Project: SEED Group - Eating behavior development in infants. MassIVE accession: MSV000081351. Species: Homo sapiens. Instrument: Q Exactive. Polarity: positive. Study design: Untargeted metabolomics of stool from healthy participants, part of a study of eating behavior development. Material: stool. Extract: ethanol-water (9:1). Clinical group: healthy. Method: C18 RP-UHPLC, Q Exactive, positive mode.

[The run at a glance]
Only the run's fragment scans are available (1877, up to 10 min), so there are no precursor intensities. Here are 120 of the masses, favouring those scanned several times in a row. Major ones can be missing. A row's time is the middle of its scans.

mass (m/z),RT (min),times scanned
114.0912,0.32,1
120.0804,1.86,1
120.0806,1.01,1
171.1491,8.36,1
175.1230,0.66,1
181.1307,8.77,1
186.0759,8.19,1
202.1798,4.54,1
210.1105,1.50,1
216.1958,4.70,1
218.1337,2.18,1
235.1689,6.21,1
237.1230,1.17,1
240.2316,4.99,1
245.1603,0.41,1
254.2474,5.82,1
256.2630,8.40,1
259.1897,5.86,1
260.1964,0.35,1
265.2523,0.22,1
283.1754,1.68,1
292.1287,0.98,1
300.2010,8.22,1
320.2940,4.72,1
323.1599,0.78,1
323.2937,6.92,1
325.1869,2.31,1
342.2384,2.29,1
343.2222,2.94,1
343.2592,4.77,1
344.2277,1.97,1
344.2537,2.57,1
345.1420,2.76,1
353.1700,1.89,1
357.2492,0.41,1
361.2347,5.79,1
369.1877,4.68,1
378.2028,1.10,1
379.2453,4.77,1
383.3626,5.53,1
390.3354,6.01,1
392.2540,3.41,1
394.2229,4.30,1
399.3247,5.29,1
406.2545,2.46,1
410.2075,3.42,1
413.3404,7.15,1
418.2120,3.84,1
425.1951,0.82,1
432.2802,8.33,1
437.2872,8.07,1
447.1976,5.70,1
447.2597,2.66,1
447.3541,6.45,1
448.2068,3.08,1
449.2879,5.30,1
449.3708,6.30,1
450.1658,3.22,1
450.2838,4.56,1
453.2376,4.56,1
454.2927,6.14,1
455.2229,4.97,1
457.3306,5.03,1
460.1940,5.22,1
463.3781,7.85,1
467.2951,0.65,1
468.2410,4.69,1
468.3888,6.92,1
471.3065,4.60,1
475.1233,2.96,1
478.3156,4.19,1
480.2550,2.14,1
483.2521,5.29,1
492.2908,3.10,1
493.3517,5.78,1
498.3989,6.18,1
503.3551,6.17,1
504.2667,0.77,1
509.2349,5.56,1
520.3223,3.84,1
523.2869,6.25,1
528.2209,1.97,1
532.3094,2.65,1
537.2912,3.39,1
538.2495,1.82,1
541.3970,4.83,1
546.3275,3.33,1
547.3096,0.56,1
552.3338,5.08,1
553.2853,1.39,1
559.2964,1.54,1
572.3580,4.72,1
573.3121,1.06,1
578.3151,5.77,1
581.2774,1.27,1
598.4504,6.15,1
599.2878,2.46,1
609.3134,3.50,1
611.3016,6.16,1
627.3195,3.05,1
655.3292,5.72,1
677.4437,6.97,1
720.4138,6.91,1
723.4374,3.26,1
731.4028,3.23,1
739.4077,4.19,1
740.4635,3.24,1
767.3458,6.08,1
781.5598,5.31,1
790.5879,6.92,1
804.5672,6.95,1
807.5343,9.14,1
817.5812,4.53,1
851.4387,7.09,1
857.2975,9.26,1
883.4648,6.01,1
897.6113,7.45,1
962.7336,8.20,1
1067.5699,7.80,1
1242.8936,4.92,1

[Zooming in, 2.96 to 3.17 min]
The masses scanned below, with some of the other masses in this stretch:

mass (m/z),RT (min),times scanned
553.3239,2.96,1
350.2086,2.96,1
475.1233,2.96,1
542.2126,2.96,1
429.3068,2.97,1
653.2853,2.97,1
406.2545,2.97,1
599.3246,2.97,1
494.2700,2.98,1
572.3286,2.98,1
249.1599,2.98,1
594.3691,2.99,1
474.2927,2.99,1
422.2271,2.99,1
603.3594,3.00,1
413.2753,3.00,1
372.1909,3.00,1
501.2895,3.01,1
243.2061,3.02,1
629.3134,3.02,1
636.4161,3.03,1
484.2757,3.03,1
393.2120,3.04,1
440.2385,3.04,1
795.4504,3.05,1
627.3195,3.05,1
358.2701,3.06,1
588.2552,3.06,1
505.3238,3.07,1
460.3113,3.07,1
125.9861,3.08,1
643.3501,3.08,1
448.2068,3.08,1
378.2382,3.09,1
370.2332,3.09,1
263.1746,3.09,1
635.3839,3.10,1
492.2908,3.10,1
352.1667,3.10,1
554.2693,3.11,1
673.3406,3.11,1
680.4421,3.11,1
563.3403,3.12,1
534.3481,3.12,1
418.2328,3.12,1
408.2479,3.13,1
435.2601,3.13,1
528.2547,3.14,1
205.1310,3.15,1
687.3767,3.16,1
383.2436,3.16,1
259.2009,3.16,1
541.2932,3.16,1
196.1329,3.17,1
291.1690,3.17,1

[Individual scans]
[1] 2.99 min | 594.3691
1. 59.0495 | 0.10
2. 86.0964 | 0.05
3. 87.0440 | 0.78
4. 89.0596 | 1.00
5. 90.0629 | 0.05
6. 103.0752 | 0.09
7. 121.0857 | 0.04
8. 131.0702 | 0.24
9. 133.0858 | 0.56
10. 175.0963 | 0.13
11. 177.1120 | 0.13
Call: Likely formula C25H52O14 ([M+NH4]+, ion C25H56NO14+).
Assigned peaks: 59.0495: C3H7O+; 87.0440: C4H7O2+; 89.0596: C4H9O2+; 103.0752: C5H11O2+; 121.0857: C5H13O3+; 131.0702: C6H11O3+; 133.0858: C6H13O3+; 175.0963: C8H15O4+; 177.1120: C8H17O4+

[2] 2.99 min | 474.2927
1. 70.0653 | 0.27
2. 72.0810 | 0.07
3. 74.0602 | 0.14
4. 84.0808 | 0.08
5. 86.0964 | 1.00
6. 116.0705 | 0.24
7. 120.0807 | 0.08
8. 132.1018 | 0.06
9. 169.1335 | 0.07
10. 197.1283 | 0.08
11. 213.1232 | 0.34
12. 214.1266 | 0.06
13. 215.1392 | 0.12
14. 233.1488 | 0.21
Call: Ion formula probably C21H40N5O7+.
Assigned peaks: 70.0653: C4H8N+; 72.0810: C4H10N+; 74.0602: C3H8NO+; 84.0808: C5H10N+; 86.0964: C5H12N+; 116.0705: C5H10NO2+; 120.0807: C8H10N+; 132.1018: C6H14NO2+; 169.1335: C9H17N2O+; 197.1283: C10H17N2O2+; 213.1232: C10H17N2O3+; 215.1392: C10H19N2O3+; 233.1488: C10H21N2O4+

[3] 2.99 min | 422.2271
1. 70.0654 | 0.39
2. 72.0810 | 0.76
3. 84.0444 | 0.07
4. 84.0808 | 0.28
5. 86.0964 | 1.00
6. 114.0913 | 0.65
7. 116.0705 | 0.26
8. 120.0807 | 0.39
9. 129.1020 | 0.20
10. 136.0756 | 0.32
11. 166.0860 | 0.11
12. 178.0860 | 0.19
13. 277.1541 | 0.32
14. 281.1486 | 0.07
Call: Small ions: 136.0756 C8H10NO+, 129.1020 C6H13N2O+, 120.0807 C8H10N+, 116.0705 C5H10NO2+, 114.0913 C6H12NO+, 86.0964 C5H12N+, 84.0808 C5H10N+, 84.0444 C4H6NO+, 72.0810 C4H10N+, 70.0654 C4H8N+. Candidate ion formulas, none certain: C21H32N3O6+ 0.28. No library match.

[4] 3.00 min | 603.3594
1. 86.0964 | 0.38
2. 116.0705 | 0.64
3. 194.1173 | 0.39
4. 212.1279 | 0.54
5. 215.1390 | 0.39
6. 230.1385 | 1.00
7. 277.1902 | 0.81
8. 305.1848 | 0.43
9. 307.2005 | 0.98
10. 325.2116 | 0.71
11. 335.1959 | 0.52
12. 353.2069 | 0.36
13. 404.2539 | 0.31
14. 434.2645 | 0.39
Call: Small ions: 116.0705 C5H10NO2+, 86.0964 C5H12N+. Formula: undetermined. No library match.

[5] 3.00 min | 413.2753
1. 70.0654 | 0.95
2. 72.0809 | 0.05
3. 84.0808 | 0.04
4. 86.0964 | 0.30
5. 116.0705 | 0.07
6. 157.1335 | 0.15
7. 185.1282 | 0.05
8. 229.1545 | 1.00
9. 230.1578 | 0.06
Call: Likely formula C20H36N4O5 ([M+H]+, ion C20H37N4O5+). Class: Polypeptides.
Assigned peaks: 70.0654: C4H8N+; 72.0809: C4H10N+; 84.0808: C5H10N+; 86.0964: C5H12N+; 116.0705: C5H10NO2+; 157.1335: C8H17N2O+; 185.1282: C9H17N2O2+; 229.1545: C11H21N2O3+

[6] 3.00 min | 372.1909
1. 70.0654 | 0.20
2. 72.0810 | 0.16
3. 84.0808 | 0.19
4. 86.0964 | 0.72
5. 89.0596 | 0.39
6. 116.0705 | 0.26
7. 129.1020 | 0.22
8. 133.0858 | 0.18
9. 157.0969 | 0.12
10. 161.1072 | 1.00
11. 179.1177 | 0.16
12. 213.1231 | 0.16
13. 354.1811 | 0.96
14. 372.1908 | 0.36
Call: Likely formula C20H25N3O4 ([M+H]+, ion C20H26N3O4+).
Assigned peaks: 70.0654: C4H8N+; 72.0810: C4H10N+; 84.0808: C5H10N+; 86.0964: C5H12N+; 116.0705: C5H10NO2+; 129.1020: C6H13N2O+; 157.0969: C7H13N2O2+; 161.1072: C10H13N2+; 179.1177: C10H15N2O+; 213.1231: C10H17N2O3+; 354.1811: C20H24N3O3+ loss of H2O; 372.1908: C20H26N3O4+ (precursor)

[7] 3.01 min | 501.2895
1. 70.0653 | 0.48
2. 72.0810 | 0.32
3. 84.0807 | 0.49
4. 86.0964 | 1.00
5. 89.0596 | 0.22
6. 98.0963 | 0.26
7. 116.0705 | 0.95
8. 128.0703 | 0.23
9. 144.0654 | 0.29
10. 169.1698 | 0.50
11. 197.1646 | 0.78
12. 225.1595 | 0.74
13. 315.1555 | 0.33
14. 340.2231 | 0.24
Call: Small ions: 169.1698 C10H21N2+, 144.0654 C6H10NO3+, 116.0705 C5H10NO2+, 98.0963 C6H12N+, 89.0596 C4H9O2+, 86.0964 C5H12N+, 84.0807 C5H10N+, 72.0810 C4H10N+, 70.0653 C4H8N+. Formula: undetermined. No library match.

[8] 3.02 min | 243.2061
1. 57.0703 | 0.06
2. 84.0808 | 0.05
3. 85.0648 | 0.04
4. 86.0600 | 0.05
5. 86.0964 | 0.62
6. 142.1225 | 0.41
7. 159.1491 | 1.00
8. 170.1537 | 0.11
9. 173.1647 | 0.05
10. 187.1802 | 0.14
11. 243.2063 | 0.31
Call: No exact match. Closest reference: a known compound, CCC(=O)NCCCCCNC(C)=O ([M+H]+ 201.1598), shifted by +42.0470 (+C3H6). 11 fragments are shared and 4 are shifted. Likely C13H26N2O2, observed as [M+H]+. Treat the relationship as a lead only.
Assigned peaks: 84.0808: C5H10N+; 86.0600: C4H8NO+; 86.0964: C5H12N+; 142.1225: C8H16NO+; 159.1491: C8H19N2O+ loss of C5H8O; 170.1537: C10H20NO+ loss of C3H7NO; 173.1647: C9H21N2O+ loss of C4H6O; 187.1802: C10H23N2O+ loss of C3H4O; 243.2063: C13H27N2O2+ (precursor)

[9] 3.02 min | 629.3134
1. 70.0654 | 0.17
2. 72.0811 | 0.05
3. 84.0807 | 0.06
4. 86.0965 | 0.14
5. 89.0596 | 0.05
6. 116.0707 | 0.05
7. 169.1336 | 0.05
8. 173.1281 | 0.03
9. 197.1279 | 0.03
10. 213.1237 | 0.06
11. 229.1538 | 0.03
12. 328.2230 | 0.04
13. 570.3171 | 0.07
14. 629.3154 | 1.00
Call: Small ions: 169.1336 C9H17N2O+, 116.0707 C5H10NO2+, 89.0596 C4H9O2+, 86.0965 C5H12N+, 84.0807 C5H10N+, 72.0811 C4H10N+, 70.0654 C4H8N+. Formula: undetermined. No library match.

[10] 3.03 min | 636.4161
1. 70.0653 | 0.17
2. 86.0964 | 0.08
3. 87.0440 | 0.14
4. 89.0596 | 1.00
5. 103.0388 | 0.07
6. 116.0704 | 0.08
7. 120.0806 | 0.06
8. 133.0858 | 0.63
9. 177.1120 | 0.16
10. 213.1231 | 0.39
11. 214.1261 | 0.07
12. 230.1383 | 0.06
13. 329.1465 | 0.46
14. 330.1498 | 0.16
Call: Ion formula C28H62NO14+; adduct and structure open. Class: Organooxygen compounds.
Assigned peaks: 87.0440: C4H7O2+; 89.0596: C4H9O2+; 103.0388: C4H7O3+; 133.0858: C6H13O3+; 177.1120: C8H17O4+; 230.1383: C11H20NO4+; 329.1465: C15H23NO7+•

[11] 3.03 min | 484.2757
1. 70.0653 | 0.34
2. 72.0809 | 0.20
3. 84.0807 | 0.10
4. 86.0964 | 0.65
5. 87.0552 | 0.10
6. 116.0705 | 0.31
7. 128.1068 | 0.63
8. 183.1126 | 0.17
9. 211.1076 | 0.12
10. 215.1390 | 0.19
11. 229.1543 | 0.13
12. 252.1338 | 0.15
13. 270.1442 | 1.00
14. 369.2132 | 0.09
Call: Likely formula C22H37N5O7 ([M+H]+, ion C22H38N5O7+). Class: Carboxylic acids and derivatives.
Assigned peaks: 70.0653: C4H8N+; 72.0809: C4H10N+; 84.0807: C5H10N+; 86.0964: C5H12N+; 87.0552: C3H7N2O+; 116.0705: C5H10NO2+; 128.1068: C7H14NO+; 183.1126: C9H15N2O2+; 211.1076: C10H15N2O3+; 215.1390: C10H19N2O3+; 229.1543: C11H21N2O3+; 252.1338: C12H18N3O3+; 270.1442: C12H20N3O4+; 369.2132: C17H29N4O5+

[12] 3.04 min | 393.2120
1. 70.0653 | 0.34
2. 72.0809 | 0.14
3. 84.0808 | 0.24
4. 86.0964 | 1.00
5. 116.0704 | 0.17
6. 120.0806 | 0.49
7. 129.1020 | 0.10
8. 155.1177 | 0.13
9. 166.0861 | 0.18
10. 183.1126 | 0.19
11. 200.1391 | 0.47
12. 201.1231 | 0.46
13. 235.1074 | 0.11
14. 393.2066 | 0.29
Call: Likely formula C19H28N4O5 ([M+H]+, ion C19H29N4O5+). Class: Polypeptides.
Assigned peaks: 70.0653: C4H8N+; 72.0809: C4H10N+; 84.0808: C5H10N+; 86.0964: C5H12N+; 116.0704: C5H10NO2+; 120.0806: C8H10N+; 129.1020: C6H13N2O+; 155.1177: C8H15N2O+; 166.0861: C9H12NO2+; 183.1126: C9H15N2O2+; 200.1391: C9H18N3O2+; 201.1231: C9H17N2O3+; 235.1074: C12H15N2O3+

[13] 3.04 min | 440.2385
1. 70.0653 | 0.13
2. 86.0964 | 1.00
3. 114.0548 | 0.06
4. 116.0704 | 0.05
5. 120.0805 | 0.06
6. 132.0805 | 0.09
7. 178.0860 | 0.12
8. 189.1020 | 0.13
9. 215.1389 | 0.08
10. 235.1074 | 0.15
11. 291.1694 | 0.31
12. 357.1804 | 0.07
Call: Ion formula probably C21H34N3O7+.
Assigned peaks: 70.0653: C4H8N+; 86.0964: C5H12N+; 114.0548: C5H8NO2+; 116.0704: C5H10NO2+; 120.0805: C8H10N+; 132.0805: C9H10N+; 178.0860: C10H12NO2+; 189.1020: C11H13N2O+; 215.1389: C10H19N2O3+; 235.1074: C12H15N2O3+; 291.1694: C16H23N2O3+; 357.1804: C20H25N2O4+

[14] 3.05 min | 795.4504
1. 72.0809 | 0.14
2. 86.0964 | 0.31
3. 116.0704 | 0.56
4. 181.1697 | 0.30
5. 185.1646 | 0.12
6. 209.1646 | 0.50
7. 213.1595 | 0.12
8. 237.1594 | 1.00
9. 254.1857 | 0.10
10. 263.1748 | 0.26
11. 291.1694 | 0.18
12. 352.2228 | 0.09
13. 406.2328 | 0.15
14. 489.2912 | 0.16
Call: Small ions: 116.0704 C5H10NO2+, 86.0964 C5H12N+, 72.0809 C4H10N+. Formula: undetermined. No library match.

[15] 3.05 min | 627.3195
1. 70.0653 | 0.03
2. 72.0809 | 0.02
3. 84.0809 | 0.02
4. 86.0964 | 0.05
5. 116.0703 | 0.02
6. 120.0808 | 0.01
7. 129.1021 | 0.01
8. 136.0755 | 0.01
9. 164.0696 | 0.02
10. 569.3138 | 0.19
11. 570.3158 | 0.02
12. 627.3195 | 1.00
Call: Small ions: 136.0755 C8H10NO+, 129.1021 C6H13N2O+, 120.0808 C8H10N+, 116.0703 C5H10NO2+, 86.0964 C5H12N+, 84.0809 C5H10N+, 72.0809 C4H10N+, 70.0653 C4H8N+. Formula: undetermined. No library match.

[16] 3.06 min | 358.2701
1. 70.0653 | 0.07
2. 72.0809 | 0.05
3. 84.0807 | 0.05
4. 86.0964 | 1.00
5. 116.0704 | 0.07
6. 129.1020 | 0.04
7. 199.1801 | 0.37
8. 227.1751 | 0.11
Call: Likely formula C18H35N3O4 ([M+H]+, ion C18H36N3O4+).
Assigned peaks: 70.0653: C4H8N+; 72.0809: C4H10N+; 84.0807: C5H10N+; 86.0964: C5H12N+; 116.0704: C5H10NO2+; 129.1020: C6H13N2O+; 199.1801: C11H23N2O+; 227.1751: C12H23N2O2+
Ranked candidates for C18H35N3O4 [M+H]+: Leu-leu-leu, CC(C)CC(N)C(=O)NC(CC(C)C)C(=O)NC(CC(C)C)C(=O)O 0.15; Ile-Ile-Ile, CCC(C)C(N)C(=O)NC(C(=O)NC(C(=O)O)C(C)CC)C(C)CC 0.04; something else 0.81

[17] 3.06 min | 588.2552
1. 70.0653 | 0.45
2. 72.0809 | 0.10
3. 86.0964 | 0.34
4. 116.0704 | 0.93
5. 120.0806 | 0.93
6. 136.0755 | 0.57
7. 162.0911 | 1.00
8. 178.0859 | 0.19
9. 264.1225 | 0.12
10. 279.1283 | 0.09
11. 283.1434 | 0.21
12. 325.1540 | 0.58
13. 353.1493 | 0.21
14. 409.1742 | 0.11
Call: Small ions: 136.0755 C8H10NO+, 120.0806 C8H10N+, 116.0704 C5H10NO2+, 86.0964 C5H12N+, 72.0809 C4H10N+, 70.0653 C4H8N+. Formula: undetermined. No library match.

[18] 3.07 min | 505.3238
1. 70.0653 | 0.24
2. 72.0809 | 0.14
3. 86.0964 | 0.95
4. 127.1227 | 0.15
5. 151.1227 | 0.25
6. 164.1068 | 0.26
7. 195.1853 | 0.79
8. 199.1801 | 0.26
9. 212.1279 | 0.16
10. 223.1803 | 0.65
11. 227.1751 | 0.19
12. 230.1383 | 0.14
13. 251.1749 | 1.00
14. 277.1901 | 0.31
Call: Small ions: 151.1227 C9H15N2+, 127.1227 C7H15N2+, 86.0964 C5H12N+, 72.0809 C4H10N+, 70.0653 C4H8N+. Formula: undetermined. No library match.

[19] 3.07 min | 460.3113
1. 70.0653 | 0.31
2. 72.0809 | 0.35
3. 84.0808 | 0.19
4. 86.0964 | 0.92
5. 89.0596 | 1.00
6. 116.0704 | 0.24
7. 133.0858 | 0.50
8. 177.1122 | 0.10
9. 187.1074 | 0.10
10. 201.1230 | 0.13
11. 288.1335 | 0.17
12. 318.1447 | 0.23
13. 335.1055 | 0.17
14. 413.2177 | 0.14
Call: Ion formula probably C20H46NO10+. Class: Organooxygen compounds. This scan alone may not settle the call.
Assigned peaks: 89.0596: C4H9O2+; 133.0858: C6H13O3+; 177.1122: C8H17O4+

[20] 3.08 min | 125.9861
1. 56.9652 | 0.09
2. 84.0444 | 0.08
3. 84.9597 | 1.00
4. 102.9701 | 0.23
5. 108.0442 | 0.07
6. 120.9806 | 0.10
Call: Likely calcium adduct ion: CaC3H4NO2+.

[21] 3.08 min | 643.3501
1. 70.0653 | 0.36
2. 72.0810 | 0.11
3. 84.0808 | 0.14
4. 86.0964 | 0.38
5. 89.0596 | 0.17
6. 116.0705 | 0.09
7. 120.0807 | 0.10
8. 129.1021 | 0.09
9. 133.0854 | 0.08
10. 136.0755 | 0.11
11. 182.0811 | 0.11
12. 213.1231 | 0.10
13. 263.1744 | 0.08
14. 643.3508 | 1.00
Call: Small ions: 136.0755 C8H10NO+, 129.1021 C6H13N2O+, 120.0807 C8H10N+, 116.0705 C5H10NO2+, 89.0596 C4H9O2+, 86.0964 C5H12N+, 84.0808 C5H10N+, 72.0810 C4H10N+, 70.0653 C4H8N+. Formula: undetermined. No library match.

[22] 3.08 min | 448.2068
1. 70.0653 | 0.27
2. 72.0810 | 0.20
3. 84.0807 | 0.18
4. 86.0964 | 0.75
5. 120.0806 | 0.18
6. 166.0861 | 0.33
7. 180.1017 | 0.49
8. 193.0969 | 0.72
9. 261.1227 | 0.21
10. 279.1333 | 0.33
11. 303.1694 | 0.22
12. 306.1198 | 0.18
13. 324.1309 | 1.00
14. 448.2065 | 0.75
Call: Ion formula probably C22H30N3O7+. This scan alone may not settle the call.
Assigned peaks: 70.0653: C4H8N+; 72.0810: C4H10N+; 84.0807: C5H10N+; 86.0964: C5H12N+; 120.0806: C8H10N+; 166.0861: C9H12NO2+; 180.1017: C10H14NO2+; 193.0969: C10H13N2O2+; 261.1227: C14H17N2O3+; 279.1333: C14H19N2O4+; 303.1694: C17H23N2O3+; 306.1198: C15H18N2O5+•; 324.1309: C15H20N2O6+•; 448.2065: C22H30N3O7+ (precursor)

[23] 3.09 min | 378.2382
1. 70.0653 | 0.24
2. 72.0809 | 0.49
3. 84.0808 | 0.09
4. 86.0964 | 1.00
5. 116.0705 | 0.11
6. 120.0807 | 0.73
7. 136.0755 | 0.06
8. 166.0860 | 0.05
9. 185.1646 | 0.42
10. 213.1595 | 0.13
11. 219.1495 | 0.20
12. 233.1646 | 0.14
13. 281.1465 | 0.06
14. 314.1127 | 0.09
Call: Likely formula C20H31N3O4 ([M+H]+, ion C20H32N3O4+). Class: Polypeptides.
Assigned peaks: 70.0653: C4H8N+; 72.0809: C4H10N+; 84.0808: C5H10N+; 86.0964: C5H12N+; 116.0705: C5H10NO2+; 120.0807: C8H10N+; 136.0755: C8H10NO+; 166.0860: C9H12NO2+; 185.1646: C10H21N2O+; 213.1595: C11H21N2O2+; 219.1495: C13H19N2O+; 233.1646: C14H21N2O+
Ranked candidates for C20H31N3O4 [M+H]+: Val-Leu-Phe, CC(C)CC(NC(=O)C(N)C(C)C)C(=O)NC(Cc1ccccc1)C(=O)O 0.19; Val-Ile-Phe, CCC(C)C(NC(=O)C(N)C(C)C)C(=O)NC(Cc1ccccc1)C(=O)O 0.08; something else 0.73

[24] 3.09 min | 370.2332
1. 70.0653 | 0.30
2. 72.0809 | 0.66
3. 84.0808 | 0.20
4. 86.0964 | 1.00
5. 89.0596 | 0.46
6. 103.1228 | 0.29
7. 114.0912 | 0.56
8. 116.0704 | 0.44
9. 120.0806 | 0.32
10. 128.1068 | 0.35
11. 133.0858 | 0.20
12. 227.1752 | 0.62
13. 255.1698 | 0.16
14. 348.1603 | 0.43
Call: Ion formula probably C18H32N3O5+.
Assigned peaks: 70.0653: C4H8N+; 72.0809: C4H10N+; 84.0808: C5H10N+; 86.0964: C5H12N+; 103.1228: C5H15N2+; 114.0912: C6H12NO+; 116.0704: C5H10NO2+; 120.0806: C8H10N+; 128.1068: C7H14NO+; 227.1752: C12H23N2O2+; 255.1698: C13H23N2O3+

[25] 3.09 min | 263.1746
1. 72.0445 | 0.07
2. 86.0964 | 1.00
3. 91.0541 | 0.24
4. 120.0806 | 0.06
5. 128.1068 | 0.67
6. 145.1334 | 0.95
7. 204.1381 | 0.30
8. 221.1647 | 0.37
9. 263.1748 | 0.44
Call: Ion formula C15H23N2O2+; adduct and structure open. Class: Benzene and substituted derivatives.
Assigned peaks: 72.0445: C3H6NO+; 86.0964: C5H12N+; 91.0541: C7H7+; 120.0806: C8H10N+; 128.1068: C7H14NO+; 145.1334: C7H17N2O+; 204.1381: C13H18NO+ loss of C2H5NO; 221.1647: C13H21N2O+ loss of C2H2O; 263.1748: C15H23N2O2+ (precursor)

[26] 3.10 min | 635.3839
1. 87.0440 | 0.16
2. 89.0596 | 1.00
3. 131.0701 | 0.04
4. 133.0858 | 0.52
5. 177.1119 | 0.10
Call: Likely HO-PEG14-OH, OCCOCCOCCOCCOCCOCCOCCOCCOCCOCCOCCOCCOCCOCCO (C28H58O15, [M+H]+). Class: Organooxygen compounds.
Assigned peaks: 87.0440: C4H7O2+; 89.0596: C4H9O2+ from *CCOCCO; 131.0701: C6H11O3+; 133.0858: C6H13O3+ from *CCOCCOCCO; 177.1119: C8H17O4+ from *CCOCCOCCOCCO
Ranked candidates for C28H58O15 [M+H]+: HO-PEG14-OH, OCCOCCOCCOCCOCCOCCOCCOCCOCCOCCOCCOCCOCCOCCO 0.83; something else 0.17

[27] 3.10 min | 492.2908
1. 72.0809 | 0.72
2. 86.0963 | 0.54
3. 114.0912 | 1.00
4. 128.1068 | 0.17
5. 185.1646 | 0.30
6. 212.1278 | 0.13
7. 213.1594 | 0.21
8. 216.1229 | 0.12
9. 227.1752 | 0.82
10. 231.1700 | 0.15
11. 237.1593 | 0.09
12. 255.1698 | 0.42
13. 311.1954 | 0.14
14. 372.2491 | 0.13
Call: Likely formula C22H41N3O9 ([M+H]+, ion C22H42N3O9+).
Assigned peaks: 72.0809: C4H10N+; 86.0963: C5H12N+; 114.0912: C6H12NO+; 128.1068: C7H14NO+; 185.1646: C10H21N2O+; 212.1278: C11H18NO3+; 213.1594: C11H21N2O2+; 216.1229: C10H18NO4+; 227.1752: C12H23N2O2+; 231.1700: C11H23N2O3+; 237.1593: C13H21N2O2+; 255.1698: C13H23N2O3+; 311.1954: C16H27N2O4+; 372.2491: C18H34N3O5+

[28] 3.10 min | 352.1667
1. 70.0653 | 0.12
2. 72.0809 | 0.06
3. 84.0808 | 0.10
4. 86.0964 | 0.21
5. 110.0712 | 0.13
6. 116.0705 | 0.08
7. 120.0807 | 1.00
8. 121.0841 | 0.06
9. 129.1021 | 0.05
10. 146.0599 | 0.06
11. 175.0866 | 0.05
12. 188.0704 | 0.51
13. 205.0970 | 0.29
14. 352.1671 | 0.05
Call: [M+H]+, C20H21N3O3, c1cccc(CC(N)C(=O)NC(Cc2c[nH]c3ccccc23)C(=O)O)c1, H-phe-trp-oh [level 2]. Class: Organic acids and derivatives / Carboxylic acids and derivatives.
Assigned peaks: 70.0653: C4H8N+; 72.0809: C4H10N+; 84.0808: C5H10N+; 86.0964: C5H12N+; 110.0712: C5H8N3+; 116.0705: C5H10NO2+; 120.0807: C8H10N+ phenylalanine immonium; 129.1021: C6H13N2O+; 146.0599: C9H8NO+; 175.0866: C10H11N2O+; 188.0704: C11H10NO2+ from *C(Cc1c[nH]c2ccccc12)C(=O)O; 205.0970: C11H13N2O2+ from *NC(Cc1c[nH]c2ccccc12)C(=O)O; 352.1671: C20H22N3O3+ (precursor)

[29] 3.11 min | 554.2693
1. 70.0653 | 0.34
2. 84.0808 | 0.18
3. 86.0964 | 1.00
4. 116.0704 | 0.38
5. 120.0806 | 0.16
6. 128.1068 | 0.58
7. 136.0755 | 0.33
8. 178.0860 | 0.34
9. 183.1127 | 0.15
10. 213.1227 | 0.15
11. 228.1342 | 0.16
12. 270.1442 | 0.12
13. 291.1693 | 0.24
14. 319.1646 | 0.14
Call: Likely formula C26H39N3O10 ([M+H]+, ion C26H40N3O10+). Class: Carboxylic acids and derivatives.
Assigned peaks: 70.0653: C4H8N+; 84.0808: C5H10N+; 86.0964: C5H12N+; 116.0704: C5H10NO2+; 120.0806: C8H10N+; 128.1068: C7H14NO+; 136.0755: C8H10NO+; 178.0860: C10H12NO2+; 183.1127: C9H15N2O2+; 213.1227: C10H17N2O3+; 228.1342: C10H18N3O3+; 270.1442: C12H20N3O4+; 291.1693: C16H23N2O3+; 319.1646: C17H23N2O4+

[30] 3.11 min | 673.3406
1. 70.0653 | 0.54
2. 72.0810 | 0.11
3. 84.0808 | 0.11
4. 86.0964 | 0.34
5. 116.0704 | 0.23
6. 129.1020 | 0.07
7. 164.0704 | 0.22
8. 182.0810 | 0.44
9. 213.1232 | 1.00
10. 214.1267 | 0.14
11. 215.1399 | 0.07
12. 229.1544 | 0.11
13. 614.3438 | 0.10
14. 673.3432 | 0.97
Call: Elutes with scan 26, and together they fit one molecule, C28H58O15, as [M+H]+ there and [M+K]+ here. Going by this scan only: Small ions: 116.0704 C5H10NO2+, 86.0964 C5H12N+, 84.0808 C5H10N+, 72.0810 C4H10N+, 70.0653 C4H8N+. Formula: undetermined. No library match.

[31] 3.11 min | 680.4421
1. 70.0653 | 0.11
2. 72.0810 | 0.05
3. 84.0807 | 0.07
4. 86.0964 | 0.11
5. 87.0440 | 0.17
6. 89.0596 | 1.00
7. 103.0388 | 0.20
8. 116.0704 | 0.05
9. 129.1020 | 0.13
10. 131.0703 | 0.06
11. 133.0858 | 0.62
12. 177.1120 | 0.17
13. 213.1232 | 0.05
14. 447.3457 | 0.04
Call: Tentatively OCCOCCOCCOCCOCCOCCOCCCCOCCOCCOCCOCCOCCOCCOCCO or a related isomer (C30H62O15, [M+NH4]+). Class: Organooxygen compounds.
Assigned peaks: 87.0440: C4H7O2+; 89.0596: C4H9O2+; 103.0388: C4H7O3+; 131.0703: C6H11O3+; 133.0858: C6H13O3+; 177.1120: C8H17O4+

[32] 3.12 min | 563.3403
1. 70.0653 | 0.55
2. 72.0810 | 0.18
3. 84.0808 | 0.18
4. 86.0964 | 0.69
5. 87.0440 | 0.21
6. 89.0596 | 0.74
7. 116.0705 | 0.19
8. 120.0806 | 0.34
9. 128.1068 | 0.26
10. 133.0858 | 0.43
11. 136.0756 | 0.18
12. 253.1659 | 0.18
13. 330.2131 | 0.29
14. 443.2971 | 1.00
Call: Small ions: 136.0756 C8H10NO+, 133.0858 C6H13O3+, 128.1068 C7H14NO+, 120.0806 C8H10N+, 116.0705 C5H10NO2+, 89.0596 C4H9O2+, 87.0440 C4H7O2+, 86.0964 C5H12N+, 84.0808 C5H10N+, 72.0810 C4H10N+, 70.0653 C4H8N+. Formula: undetermined. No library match.

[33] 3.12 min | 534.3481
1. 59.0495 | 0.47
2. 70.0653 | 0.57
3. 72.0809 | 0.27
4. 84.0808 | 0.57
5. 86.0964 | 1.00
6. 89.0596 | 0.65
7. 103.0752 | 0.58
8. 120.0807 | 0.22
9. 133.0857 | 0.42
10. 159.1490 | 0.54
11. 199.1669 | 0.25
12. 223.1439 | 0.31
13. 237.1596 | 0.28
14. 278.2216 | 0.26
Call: Ion formula probably C23H52NO12+.
Assigned peaks: 59.0495: C3H7O+; 89.0596: C4H9O2+; 103.0752: C5H11O2+; 133.0857: C6H13O3+

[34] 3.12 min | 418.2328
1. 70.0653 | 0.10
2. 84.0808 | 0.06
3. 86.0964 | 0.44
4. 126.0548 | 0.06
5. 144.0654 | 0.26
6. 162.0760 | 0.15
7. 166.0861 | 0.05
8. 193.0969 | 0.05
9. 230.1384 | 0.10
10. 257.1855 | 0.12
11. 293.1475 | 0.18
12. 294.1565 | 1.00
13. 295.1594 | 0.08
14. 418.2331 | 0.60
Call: Ion formula probably C22H32N3O5+.
Assigned peaks: 70.0653: C4H8N+; 84.0808: C5H10N+; 86.0964: C5H12N+; 126.0548: C6H8NO2+; 144.0654: C6H10NO3+; 162.0760: C6H12NO4+; 166.0861: C9H12NO2+; 193.0969: C10H13N2O2+; 230.1384: C11H20NO4+; 257.1855: C13H25N2O3+; 294.1565: C15H22N2O4+•; 418.2331: C22H32N3O5+ (precursor)

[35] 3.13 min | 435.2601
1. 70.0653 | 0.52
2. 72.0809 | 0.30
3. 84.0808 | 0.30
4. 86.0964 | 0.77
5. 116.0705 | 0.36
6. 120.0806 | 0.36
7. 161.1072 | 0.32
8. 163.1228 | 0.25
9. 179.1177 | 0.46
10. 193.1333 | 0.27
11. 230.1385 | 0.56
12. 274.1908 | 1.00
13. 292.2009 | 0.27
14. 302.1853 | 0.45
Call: Ion formula probably C22H35N4O5+.
Assigned peaks: 70.0653: C4H8N+; 72.0809: C4H10N+; 84.0808: C5H10N+; 86.0964: C5H12N+; 116.0705: C5H10NO2+; 120.0806: C8H10N+; 161.1072: C10H13N2+; 163.1228: C10H15N2+; 179.1177: C10H15N2O+; 193.1333: C11H17N2O+; 230.1385: C11H20NO4+; 274.1908: C16H24N3O+; 292.2009: C16H26N3O2+; 302.1853: C17H24N3O2+

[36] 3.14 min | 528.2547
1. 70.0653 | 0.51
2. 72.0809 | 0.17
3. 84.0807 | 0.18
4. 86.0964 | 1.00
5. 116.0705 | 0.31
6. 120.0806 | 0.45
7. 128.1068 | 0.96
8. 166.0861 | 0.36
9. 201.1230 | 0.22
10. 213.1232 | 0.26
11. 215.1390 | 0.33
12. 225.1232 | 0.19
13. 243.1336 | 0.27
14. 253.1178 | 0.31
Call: Likely formula C24H37N3O10 ([M+H]+, ion C24H38N3O10+).
Assigned peaks: 70.0653: C4H8N+; 72.0809: C4H10N+; 84.0807: C5H10N+; 86.0964: C5H12N+; 116.0705: C5H10NO2+; 120.0806: C8H10N+; 128.1068: C7H14NO+; 166.0861: C9H12NO2+; 201.1230: C9H17N2O3+; 213.1232: C10H17N2O3+; 215.1390: C10H19N2O3+; 225.1232: C11H17N2O3+; 243.1336: C11H19N2O4+; 253.1178: C12H17N2O4+

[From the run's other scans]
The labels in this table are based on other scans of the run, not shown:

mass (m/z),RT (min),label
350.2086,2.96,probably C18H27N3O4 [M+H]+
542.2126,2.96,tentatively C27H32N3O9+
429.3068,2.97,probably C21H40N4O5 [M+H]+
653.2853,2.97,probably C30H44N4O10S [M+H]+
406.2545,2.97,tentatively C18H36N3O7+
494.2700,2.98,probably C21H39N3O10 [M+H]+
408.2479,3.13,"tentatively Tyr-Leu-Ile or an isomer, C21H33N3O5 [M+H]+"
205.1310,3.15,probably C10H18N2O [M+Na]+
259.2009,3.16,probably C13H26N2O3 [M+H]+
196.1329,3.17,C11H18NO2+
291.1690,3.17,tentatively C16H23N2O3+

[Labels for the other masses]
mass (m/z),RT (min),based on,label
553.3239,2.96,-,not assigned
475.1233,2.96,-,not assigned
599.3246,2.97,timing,probably [M+Na]+ of the molecule that gives 594.3691 (C25H52O14)
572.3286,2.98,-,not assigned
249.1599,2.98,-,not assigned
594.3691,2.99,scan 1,probably C25H52O14 [M+NH4]+
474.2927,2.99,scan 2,tentatively C21H40N5O7+
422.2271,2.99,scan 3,not assigned
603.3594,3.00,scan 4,not assigned
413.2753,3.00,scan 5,probably C20H36N4O5 [M+H]+
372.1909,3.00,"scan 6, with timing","probably C20H25N3O4 [M+H]+, though it may just be [M+Na]+ of the molecule that gives 350.2086 (C18H27N3O4)"
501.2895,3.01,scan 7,not assigned
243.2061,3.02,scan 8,probably C13H26N2O2 [M+H]+
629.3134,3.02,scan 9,not assigned
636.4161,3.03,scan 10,"C28H62NO14+, in a PEG-type series, so probably a contaminant"
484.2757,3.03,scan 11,probably C22H37N5O7 [M+H]+
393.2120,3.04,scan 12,probably C19H28N4O5 [M+H]+
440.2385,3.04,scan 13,tentatively C21H34N3O7+
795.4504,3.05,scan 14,not assigned
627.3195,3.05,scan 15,not assigned
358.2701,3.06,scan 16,probably C18H35N3O4 [M+H]+
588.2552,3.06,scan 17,not assigned
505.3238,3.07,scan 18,not assigned
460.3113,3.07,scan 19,tentatively C20H46NO10+
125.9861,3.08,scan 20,probably a calcium adduct ion
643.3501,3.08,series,"probably an ethoxylated polymer, in a series with steps of C2H4O"
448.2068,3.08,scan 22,tentatively C22H30N3O7+
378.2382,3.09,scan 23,probably C20H31N3O4 [M+H]+
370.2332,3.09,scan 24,tentatively C18H32N3O5+
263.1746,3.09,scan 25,C15H23N2O2+
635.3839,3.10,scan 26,"likely HO-PEG14-OH, C28H58O15 [M+H]+, usually a lab contaminant"
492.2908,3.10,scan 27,probably C22H41N3O9 [M+H]+
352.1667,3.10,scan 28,"putatively H-phe-trp-oh, C20H21N3O3 [M+H]+"
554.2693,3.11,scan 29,probably C26H39N3O10 [M+H]+
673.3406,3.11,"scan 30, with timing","probably [M+K]+ of the molecule that gives 635.3839 (likely HO-PEG14-OH), usually a lab contaminant"
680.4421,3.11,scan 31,"tentatively OCCOCCOCCOCCOCCOCCOCCCCOCCOCCOCCOCCOCCOCCOCCO or an isomer, C30H62O15 [M+NH4]+, usually a lab contaminant"
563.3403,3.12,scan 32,not assigned
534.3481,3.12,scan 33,tentatively C23H52NO12+
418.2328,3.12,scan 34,tentatively C22H32N3O5+
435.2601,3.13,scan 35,tentatively C22H35N4O5+
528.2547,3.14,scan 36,probably C24H37N3O10 [M+H]+
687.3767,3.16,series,"probably an ethoxylated polymer, in a series with steps of C2H4O"
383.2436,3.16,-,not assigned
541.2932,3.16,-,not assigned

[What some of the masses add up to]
- At 2.99 min, 2 masses probably come from one molecule, C25H52O14: 594.3691 [M+NH4]+ and 599.3246 [M+Na]+.
- At 3.10 min, 2 masses probably come from one molecule, likely HO-PEG14-OH (C28H58O15), usually a lab contaminant: 635.3839 [M+H]+ and 673.3406 [M+K]+.